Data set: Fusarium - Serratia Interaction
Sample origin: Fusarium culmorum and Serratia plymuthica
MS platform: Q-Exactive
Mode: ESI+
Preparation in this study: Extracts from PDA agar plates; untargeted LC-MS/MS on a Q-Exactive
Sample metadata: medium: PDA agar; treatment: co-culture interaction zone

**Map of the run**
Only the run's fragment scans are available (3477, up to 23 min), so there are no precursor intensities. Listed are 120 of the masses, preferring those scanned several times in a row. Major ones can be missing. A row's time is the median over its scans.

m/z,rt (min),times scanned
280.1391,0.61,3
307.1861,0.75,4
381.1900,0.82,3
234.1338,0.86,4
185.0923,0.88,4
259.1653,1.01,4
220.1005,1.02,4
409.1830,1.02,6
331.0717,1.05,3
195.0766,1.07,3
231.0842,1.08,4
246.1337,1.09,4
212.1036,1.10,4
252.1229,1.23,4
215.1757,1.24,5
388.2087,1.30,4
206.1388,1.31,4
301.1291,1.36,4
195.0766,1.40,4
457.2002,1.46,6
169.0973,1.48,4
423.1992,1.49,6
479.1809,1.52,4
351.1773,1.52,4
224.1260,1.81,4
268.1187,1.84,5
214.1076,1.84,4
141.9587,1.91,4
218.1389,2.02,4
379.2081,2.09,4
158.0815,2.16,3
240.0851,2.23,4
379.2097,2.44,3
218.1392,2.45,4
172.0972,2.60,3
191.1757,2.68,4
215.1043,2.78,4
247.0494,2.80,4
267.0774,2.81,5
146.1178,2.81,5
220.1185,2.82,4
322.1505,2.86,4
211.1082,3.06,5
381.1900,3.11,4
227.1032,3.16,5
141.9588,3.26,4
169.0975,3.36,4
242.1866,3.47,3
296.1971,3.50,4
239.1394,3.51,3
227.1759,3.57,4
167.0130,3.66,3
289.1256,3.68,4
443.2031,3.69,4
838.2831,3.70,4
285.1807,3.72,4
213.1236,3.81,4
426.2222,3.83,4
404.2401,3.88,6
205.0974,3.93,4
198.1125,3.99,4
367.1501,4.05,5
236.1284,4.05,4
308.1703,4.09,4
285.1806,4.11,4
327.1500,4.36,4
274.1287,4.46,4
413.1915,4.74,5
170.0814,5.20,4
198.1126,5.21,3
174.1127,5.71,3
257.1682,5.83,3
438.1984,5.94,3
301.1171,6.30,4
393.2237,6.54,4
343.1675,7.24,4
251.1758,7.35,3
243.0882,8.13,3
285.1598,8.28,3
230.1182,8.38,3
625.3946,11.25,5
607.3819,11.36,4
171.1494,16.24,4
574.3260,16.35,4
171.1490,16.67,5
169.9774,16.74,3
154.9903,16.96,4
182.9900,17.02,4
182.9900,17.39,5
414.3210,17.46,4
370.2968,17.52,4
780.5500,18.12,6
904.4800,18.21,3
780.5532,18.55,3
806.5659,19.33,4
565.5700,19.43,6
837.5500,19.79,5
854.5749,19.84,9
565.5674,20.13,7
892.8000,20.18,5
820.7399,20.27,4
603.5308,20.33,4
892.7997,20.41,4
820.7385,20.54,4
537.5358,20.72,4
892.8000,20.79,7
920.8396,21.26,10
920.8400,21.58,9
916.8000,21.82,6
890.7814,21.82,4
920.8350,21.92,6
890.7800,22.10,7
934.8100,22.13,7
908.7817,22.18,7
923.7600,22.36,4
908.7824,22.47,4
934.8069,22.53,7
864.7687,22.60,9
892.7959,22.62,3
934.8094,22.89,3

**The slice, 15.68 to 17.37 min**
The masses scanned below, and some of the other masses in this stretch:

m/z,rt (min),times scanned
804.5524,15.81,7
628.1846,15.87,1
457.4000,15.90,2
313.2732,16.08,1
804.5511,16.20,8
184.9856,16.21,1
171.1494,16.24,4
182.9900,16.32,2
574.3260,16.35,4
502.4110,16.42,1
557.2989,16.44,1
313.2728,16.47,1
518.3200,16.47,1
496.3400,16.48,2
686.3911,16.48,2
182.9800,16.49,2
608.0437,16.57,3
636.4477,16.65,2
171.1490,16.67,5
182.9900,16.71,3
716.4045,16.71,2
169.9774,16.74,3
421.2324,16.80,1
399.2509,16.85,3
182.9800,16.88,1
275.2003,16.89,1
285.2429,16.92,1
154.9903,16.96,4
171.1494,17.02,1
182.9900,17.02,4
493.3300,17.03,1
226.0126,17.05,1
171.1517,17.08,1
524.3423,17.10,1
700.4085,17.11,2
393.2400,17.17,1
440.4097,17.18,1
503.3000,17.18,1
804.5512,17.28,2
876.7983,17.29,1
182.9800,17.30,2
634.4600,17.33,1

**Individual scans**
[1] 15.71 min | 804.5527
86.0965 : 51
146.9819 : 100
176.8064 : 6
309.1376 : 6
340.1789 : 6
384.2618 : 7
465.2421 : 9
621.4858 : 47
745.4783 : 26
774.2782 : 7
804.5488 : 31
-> C44H80NNaO8P+; most likely C44H80NO8P as [M+Na]+. No structure assigned.
Peak assignments:
- 804.5488 precursor
- 745.4783 C41H71NaO8P+
- 465.2421 C25H38O6P+
- 146.9819 C2H5NaO4P+
- 86.0965 C5H12N+

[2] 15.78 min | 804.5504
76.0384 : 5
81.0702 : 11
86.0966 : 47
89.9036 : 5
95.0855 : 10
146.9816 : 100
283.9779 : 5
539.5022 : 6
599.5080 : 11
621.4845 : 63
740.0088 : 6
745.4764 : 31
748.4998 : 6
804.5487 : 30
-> C44H80NNaO8P+; most likely C44H80NO8P as [M+Na]+. No structure assigned. Likely class: Glycerophospholipids.
Peak assignments:
- 804.5487 precursor
- 745.4764 C41H71NaO8P+
- 599.5080 C42H65NO+•
- 539.5022 C34H67O4+
- 146.9816 C2H5NaO4P+
- 95.0855 C7H11+
- 86.0966 C5H12N+
- 81.0702 C6H9+

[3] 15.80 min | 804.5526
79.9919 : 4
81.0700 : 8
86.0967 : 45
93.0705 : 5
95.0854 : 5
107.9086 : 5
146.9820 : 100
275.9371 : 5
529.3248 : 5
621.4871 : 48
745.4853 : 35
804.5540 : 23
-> C44H80NNaO8P+; most likely C44H80NO8P as [M+Na]+. No structure assigned.
Peak assignments:
- 804.5540 precursor
- 529.3248 C26H51NaO7P+
- 146.9820 C2H5NaO4P+
- 95.0854 C7H11+
- 93.0705 C7H9+
- 86.0967 C5H12N+
- 81.0700 C6H9+

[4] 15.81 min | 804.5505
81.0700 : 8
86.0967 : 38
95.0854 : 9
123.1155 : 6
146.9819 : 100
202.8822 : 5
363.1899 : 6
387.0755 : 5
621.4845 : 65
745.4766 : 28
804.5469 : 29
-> C44H80NNaO8P+; most likely C44H80NO8P as [M+Na]+. No structure assigned. Likely class: Glycerophospholipids.
Peak assignments:
- 804.5469 precursor
- 745.4766 C41H71NaO8P+
- 363.1899 C15H33NaO6P+
- 146.9819 C2H5NaO4P+
- 95.0854 C7H11+
- 86.0967 C5H12N+
- 81.0700 C6H9+

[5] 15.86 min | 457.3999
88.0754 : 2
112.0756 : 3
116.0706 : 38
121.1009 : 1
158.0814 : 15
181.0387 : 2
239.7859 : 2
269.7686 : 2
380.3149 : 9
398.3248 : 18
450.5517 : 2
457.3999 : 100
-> Composition C26H53N2O4+; not identified further.
Peak assignments:
- 457.3999 precursor
- 398.3248 C23H44NO4+
- 380.3149 C23H42NO3+
- 158.0814 C7H12NO3+
- 116.0706 C5H10NO2+
- 112.0756 C6H10NO+
- 88.0754 C4H10NO+

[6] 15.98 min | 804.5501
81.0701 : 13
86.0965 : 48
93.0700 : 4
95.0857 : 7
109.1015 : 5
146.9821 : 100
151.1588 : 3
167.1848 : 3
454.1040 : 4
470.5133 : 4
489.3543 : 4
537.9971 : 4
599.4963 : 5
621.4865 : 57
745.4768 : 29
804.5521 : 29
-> C44H80NNaO8P+; most likely C44H80NO8P as [M+Na]+. No structure assigned.
Peak assignments:
- 804.5521 precursor
- 745.4768 C41H71NaO8P+
- 146.9821 C2H5NaO4P+
- 109.1015 C8H13+
- 95.0857 C7H11+
- 93.0700 C7H9+
- 86.0965 C5H12N+
- 81.0701 C6H9+

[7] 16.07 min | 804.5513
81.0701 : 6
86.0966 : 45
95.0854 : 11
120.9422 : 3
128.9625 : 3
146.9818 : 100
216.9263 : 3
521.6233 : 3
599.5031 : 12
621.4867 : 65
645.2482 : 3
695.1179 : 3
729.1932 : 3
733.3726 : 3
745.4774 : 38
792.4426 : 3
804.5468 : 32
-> C44H80NNaO8P+; most likely C44H80NO8P as [M+Na]+. No structure assigned.
Peak assignments:
- 804.5468 precursor
- 745.4774 C41H71NaO8P+
- 146.9818 C2H5NaO4P+
- 95.0854 C7H11+
- 86.0966 C5H12N+
- 81.0701 C6H9+

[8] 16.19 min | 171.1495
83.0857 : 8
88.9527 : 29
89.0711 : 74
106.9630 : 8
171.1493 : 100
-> C9H19N2O+; most likely C9H18N2O as [M+H]+. No structure assigned.
Ranked candidates for C9H18N2O [M+H]+:
- 2-amino-N-cyclohexylpropanamide, CC(N)C(=O)NC1CCCCC1 0.08
- 2-(methylamino)-N-(1-methylcyclopentyl)acetamide, CNCC(=O)NC1(C)CCCC1 0.04
- 1-Cyclohexyl-3-ethylurea, CCNC(=O)NC1CCCCC1 0.04
- none of these 0.84
Peak assignments:
- 171.1493 precursor
- 89.0711 C3H9N2O+
- 83.0857 C6H11+

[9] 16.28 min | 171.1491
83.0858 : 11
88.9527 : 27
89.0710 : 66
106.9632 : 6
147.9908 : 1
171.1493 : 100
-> C9H19N2O+; most likely C9H18N2O as [M+H]+. No structure assigned.
Ranked candidates for C9H18N2O [M+H]+:
- 2-amino-N-cyclohexylpropanamide, CC(N)C(=O)NC1CCCCC1 0.08
- 2-(methylamino)-N-(1-methylcyclopentyl)acetamide, CNCC(=O)NC1(C)CCCC1 0.04
- 1-Cyclohexyl-3-ethylurea, CCNC(=O)NC1CCCCC1 0.04
- none of these 0.84
Peak assignments:
- 171.1493 precursor
- 89.0710 C3H9N2O+
- 83.0858 C6H11+

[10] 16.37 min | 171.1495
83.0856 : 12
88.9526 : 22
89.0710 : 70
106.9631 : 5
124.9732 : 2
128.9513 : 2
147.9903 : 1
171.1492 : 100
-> C9H19N2O+; most likely C9H18N2O as [M+H]+. No structure assigned.
Ranked candidates for C9H18N2O [M+H]+:
- 2-amino-N-cyclohexylpropanamide, CC(N)C(=O)NC1CCCCC1 0.08
- 2-(methylamino)-N-(1-methylcyclopentyl)acetamide, CNCC(=O)NC1(C)CCCC1 0.04
- 1-Cyclohexyl-3-ethylurea, CCNC(=O)NC1CCCCC1 0.04
- none of these 0.84
Peak assignments:
- 171.1492 precursor
- 89.0710 C3H9N2O+
- 83.0856 C6H11+

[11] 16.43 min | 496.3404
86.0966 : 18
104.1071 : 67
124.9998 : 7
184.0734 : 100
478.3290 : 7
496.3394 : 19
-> [M+H]+ of LPC 16:0, C24H50NO7P (rule-based lipid annotation). The spectrum gives chain length, not branching or attachment site.
Peak assignments:
- 496.3394 precursor
- 478.3290 C24H49NO6P+
- 184.0734 C5H15NO4P+
- 124.9998 C2H6O4P+
- 104.1071 C5H14NO+
- 86.0966 C5H12N+

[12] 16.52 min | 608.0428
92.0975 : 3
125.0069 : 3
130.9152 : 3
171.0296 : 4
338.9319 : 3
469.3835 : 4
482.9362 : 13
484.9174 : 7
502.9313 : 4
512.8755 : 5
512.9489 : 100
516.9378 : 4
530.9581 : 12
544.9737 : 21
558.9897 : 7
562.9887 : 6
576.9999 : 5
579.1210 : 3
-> Reads as inorganic or metal-containing ion.

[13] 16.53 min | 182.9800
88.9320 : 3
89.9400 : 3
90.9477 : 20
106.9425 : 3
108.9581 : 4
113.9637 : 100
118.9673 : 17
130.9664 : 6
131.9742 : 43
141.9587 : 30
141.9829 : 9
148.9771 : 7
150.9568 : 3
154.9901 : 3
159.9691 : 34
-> Reads as inorganic or metal-containing ion.

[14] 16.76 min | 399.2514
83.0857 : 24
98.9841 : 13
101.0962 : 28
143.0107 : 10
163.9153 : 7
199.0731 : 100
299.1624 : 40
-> Tri(butoxyethyl)phosphate, C18H39O7P, [M+H]+, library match (level 2). SMILES CCCCOCCOP(=O)(OCCOCCCC)OCCOCCCC.
Peak assignments:
- 299.1624 C12H28O6P+
- 199.0731 C6H16O5P+
- 143.0107 C2H8O5P+
- 101.0962 C6H13O+
- 98.9841 H4O4P+
- 83.0857 C6H11+

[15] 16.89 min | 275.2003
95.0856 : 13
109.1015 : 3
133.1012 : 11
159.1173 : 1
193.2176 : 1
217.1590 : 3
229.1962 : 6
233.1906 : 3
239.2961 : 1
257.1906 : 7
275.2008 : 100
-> Composition C18H27O2+; not identified further.
Peak assignments:
- 275.2008 precursor
- 257.1906 C18H25O+
- 233.1906 C16H25O+
- 229.1962 C17H25+
- 217.1590 C15H21O+
- 159.1173 C12H15+
- 133.1012 C10H13+
- 109.1015 C8H13+
- 95.0856 C7H11+

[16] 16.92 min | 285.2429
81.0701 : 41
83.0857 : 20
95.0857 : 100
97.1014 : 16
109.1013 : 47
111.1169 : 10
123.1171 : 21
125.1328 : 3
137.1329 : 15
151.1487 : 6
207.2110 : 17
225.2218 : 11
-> Composition C17H33O3+; not identified further.
Peak assignments:
- 225.2218 C15H29O+
- 207.2110 C15H27+
- 151.1487 C11H19+
- 137.1329 C10H17+
- 123.1171 C9H15+
- 111.1169 C8H15+
- 109.1013 C8H13+
- 97.1014 C7H13+
- 95.0857 C7H11+
- 83.0857 C6H11+
- 81.0701 C6H9+

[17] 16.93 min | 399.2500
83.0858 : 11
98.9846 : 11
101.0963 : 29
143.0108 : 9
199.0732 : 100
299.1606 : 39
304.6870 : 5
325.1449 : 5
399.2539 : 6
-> Putatively Tri(butoxyethyl)phosphate (C18H39O7P, [M+H]+): CCCCOCCOP(=O)(OCCOCCCC)OCCOCCCC.
Peak assignments:
- 399.2539 precursor
- 299.1606 C12H28O6P+
- 199.0732 C6H16O5P+
- 143.0108 C2H8O5P+
- 101.0963 C6H13O+
- 98.9846 H4O4P+
- 83.0858 C6H11+

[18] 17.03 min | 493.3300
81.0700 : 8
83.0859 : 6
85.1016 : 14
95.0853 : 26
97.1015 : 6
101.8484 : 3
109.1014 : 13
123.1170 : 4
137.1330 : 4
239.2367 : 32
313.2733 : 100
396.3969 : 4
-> Low-mass fragments fit 109.1014 C8H13+, 97.1015 C7H13+, 95.0853 C7H11+, 85.1016 C6H13+, 83.0859 C6H11+, 81.0700 C6H9+. Formula candidates: C25H50O7P+ 0.49; C32H45O4+ 0.33; C24H49N2O6S+ 0.08.

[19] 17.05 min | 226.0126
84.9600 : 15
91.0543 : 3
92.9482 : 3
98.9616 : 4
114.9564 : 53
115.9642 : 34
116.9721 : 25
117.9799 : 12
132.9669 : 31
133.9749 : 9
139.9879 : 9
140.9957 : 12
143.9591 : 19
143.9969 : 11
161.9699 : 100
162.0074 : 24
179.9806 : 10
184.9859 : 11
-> Reads as inorganic or metal-containing ion.

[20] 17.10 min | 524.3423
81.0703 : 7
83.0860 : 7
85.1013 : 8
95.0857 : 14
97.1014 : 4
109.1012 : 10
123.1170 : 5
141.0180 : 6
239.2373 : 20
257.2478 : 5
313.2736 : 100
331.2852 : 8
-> C25H50NO10+; most likely C25H46O10 as [M+NH4]+. No structure assigned.
Ranked candidates for C25H46O10 [M+NH4]+:
- CCCCCCCCCCCCCCCC(=O)OCC(O)COC1OC(C(=O)O)C(O)C(O)C1O (in silico) 0.15
- CCCCCCCCCCCCCCCC(=O)OCC(CO)OC1OC(C(=O)O)C(O)C(O)C1O (in silico) 0.05
- none of these 0.80
Peak assignments:
- 331.2852 C19H39O4+
- 313.2736 C19H37O3+
- 257.2478 C16H33O2+
- 239.2373 C16H31O+
- 141.0180 C6H5O4+
- 123.1170 C9H15+
- 109.1012 C8H13+
- 97.1014 C7H13+
- 95.0857 C7H11+
- 85.1013 C6H13+
- 83.0860 C6H11+
- 81.0703 C6H9+

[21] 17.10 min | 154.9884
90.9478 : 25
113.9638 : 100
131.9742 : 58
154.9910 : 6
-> Reads as inorganic or metal-containing ion.

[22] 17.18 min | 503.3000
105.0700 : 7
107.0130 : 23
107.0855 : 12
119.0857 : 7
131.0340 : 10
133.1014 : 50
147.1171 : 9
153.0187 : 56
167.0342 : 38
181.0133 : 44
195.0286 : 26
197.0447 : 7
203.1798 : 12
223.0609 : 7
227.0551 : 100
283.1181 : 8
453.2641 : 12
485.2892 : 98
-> Composition C29H43O7+; not identified further.
Peak assignments:
- 485.2892 C29H41O6+
- 453.2641 C28H37O5+
- 283.1181 C14H19O6+
- 227.0551 C10H11O6+
- 223.0609 C11H11O5+
- 203.1798 C15H23+
- 197.0447 C9H9O5+
- 195.0286 C9H7O5+
- 181.0133 C8H5O5+
- 167.0342 C8H7O4+
- 153.0187 C7H5O4+
- 147.1171 C11H15+
- 133.1014 C10H13+
- 131.0340 C5H7O4+
- 119.0857 C9H11+
- 107.0855 C8H11+
- 105.0700 C8H9+

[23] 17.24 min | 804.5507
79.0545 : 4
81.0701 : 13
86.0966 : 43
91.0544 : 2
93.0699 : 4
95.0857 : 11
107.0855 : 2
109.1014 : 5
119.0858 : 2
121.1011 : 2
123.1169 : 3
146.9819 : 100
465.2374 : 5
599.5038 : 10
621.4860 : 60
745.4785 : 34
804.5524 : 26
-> Composition C44H80NNaO8P+; not identified further.
Peak assignments:
- 804.5524 precursor
- 745.4785 C41H71NaO8P+
- 465.2374 C23H39NaO6P+
- 146.9819 C2H5NaO4P+
- 109.1014 C8H13+
- 95.0857 C7H11+
- 86.0966 C5H12N+
- 81.0701 C6H9+

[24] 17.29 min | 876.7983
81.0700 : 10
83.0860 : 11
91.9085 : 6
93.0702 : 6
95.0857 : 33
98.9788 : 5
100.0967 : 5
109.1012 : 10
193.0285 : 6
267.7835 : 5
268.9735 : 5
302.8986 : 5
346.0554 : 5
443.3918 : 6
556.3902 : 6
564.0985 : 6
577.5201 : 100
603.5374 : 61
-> triacylglycerol; TG 52:2; C55H102O6; [M+NH4]+.
Peak assignments:
- 603.5374 C39H71O4+
- 577.5201 C37H69O4+
- 109.1012 C8H13+
- 95.0857 C7H11+
- 93.0702 C7H9+
- 83.0860 C6H11+
- 81.0700 C6H9+

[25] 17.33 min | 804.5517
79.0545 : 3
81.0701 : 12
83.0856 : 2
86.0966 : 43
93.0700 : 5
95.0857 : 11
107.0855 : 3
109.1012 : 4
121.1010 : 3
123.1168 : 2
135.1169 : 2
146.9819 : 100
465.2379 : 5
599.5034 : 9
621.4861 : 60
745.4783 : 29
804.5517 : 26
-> Composition C44H80NNaO8P+; not identified further.
Peak assignments:
- 804.5517 precursor
- 745.4783 C41H71NaO8P+
- 146.9819 C2H5NaO4P+
- 109.1012 C8H13+
- 95.0857 C7H11+
- 93.0700 C7H9+
- 86.0966 C5H12N+
- 81.0701 C6H9+

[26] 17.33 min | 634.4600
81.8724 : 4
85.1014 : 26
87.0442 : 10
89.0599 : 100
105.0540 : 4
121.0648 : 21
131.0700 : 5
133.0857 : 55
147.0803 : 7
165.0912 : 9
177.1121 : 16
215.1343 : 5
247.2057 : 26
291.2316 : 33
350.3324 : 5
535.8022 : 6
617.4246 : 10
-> Low-mass fragments fit 89.0599 C4H9O2+, 87.0442 C4H7O2+, 85.1014 C6H13+.

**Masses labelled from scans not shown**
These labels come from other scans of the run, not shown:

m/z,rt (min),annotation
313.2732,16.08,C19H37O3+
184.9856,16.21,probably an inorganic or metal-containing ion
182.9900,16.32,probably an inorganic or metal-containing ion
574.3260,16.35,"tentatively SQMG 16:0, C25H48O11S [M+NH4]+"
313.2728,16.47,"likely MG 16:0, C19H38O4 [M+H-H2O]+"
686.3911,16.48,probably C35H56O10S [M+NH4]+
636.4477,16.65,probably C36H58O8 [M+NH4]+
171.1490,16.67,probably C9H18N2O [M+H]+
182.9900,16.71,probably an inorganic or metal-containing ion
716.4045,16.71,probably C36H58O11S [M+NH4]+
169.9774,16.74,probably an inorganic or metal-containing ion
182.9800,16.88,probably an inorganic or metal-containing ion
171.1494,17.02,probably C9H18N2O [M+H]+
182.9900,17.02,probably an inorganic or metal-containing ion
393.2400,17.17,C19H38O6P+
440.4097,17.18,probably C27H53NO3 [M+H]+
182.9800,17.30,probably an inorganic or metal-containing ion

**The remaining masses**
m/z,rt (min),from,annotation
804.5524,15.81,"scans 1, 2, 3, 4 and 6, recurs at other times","probably C44H80NO8P [M+Na]+ (perhaps background, or a peak's tail)"
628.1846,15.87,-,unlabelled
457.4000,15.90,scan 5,C26H53N2O4+
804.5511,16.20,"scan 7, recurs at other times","probably C44H80NO8P [M+Na]+ (perhaps background, or a peak's tail)"
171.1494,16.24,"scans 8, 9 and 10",probably C9H18N2O [M+H]+
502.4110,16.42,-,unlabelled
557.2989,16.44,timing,probably [M+H]+ of the molecule that gives 574.3260 (tentatively SQMG 16:0)
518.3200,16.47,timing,probably [M+Na]+ of the molecule that gives 496.3400 (LPC 16:0)
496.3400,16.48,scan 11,"LPC 16:0, C24H50NO7P [M+H]+"
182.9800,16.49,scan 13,probably an inorganic or metal-containing ion
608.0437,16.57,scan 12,probably an inorganic or metal-containing ion
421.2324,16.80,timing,"probably [M+Na]+ of the molecule that gives 399.2509 (putatively Tri(butoxyethyl)phosphate), usually a lab contaminant"
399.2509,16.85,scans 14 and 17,"putatively Tri(butoxyethyl)phosphate, C18H39O7P [M+H]+, usually a lab contaminant"
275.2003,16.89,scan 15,C18H27O2+
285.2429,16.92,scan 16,C17H33O3+
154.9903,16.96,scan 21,probably an inorganic or metal-containing ion
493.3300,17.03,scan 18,unlabelled
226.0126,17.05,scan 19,probably an inorganic or metal-containing ion
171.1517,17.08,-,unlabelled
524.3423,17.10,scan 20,probably C25H46O10 [M+NH4]+
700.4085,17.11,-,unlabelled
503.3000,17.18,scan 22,C29H43O7+
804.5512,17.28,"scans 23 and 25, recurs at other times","C44H80NNaO8P+ (perhaps background, or a peak's tail)"
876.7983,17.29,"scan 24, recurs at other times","TG 52:2, C55H102O6 [M+NH4]+ (perhaps background, or a peak's tail)"
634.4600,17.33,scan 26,unlabelled

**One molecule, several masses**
- At 16.35 min, 2 masses probably come from one molecule, tentatively SQMG 16:0 (C25H48O11S): 574.3260 [M+NH4]+ and 557.2989 [M+H]+.
- At 16.48 min, 2 masses probably come from one molecule, LPC 16:0 (C24H50NO7P): 496.3400 [M+H]+ and 518.3200 [M+Na]+.
- At 16.85 min, 2 masses probably come from one molecule, putatively Tri(butoxyethyl)phosphate (C18H39O7P), usually a lab contaminant: 399.2509 [M+H]+ and 421.2324 [M+Na]+.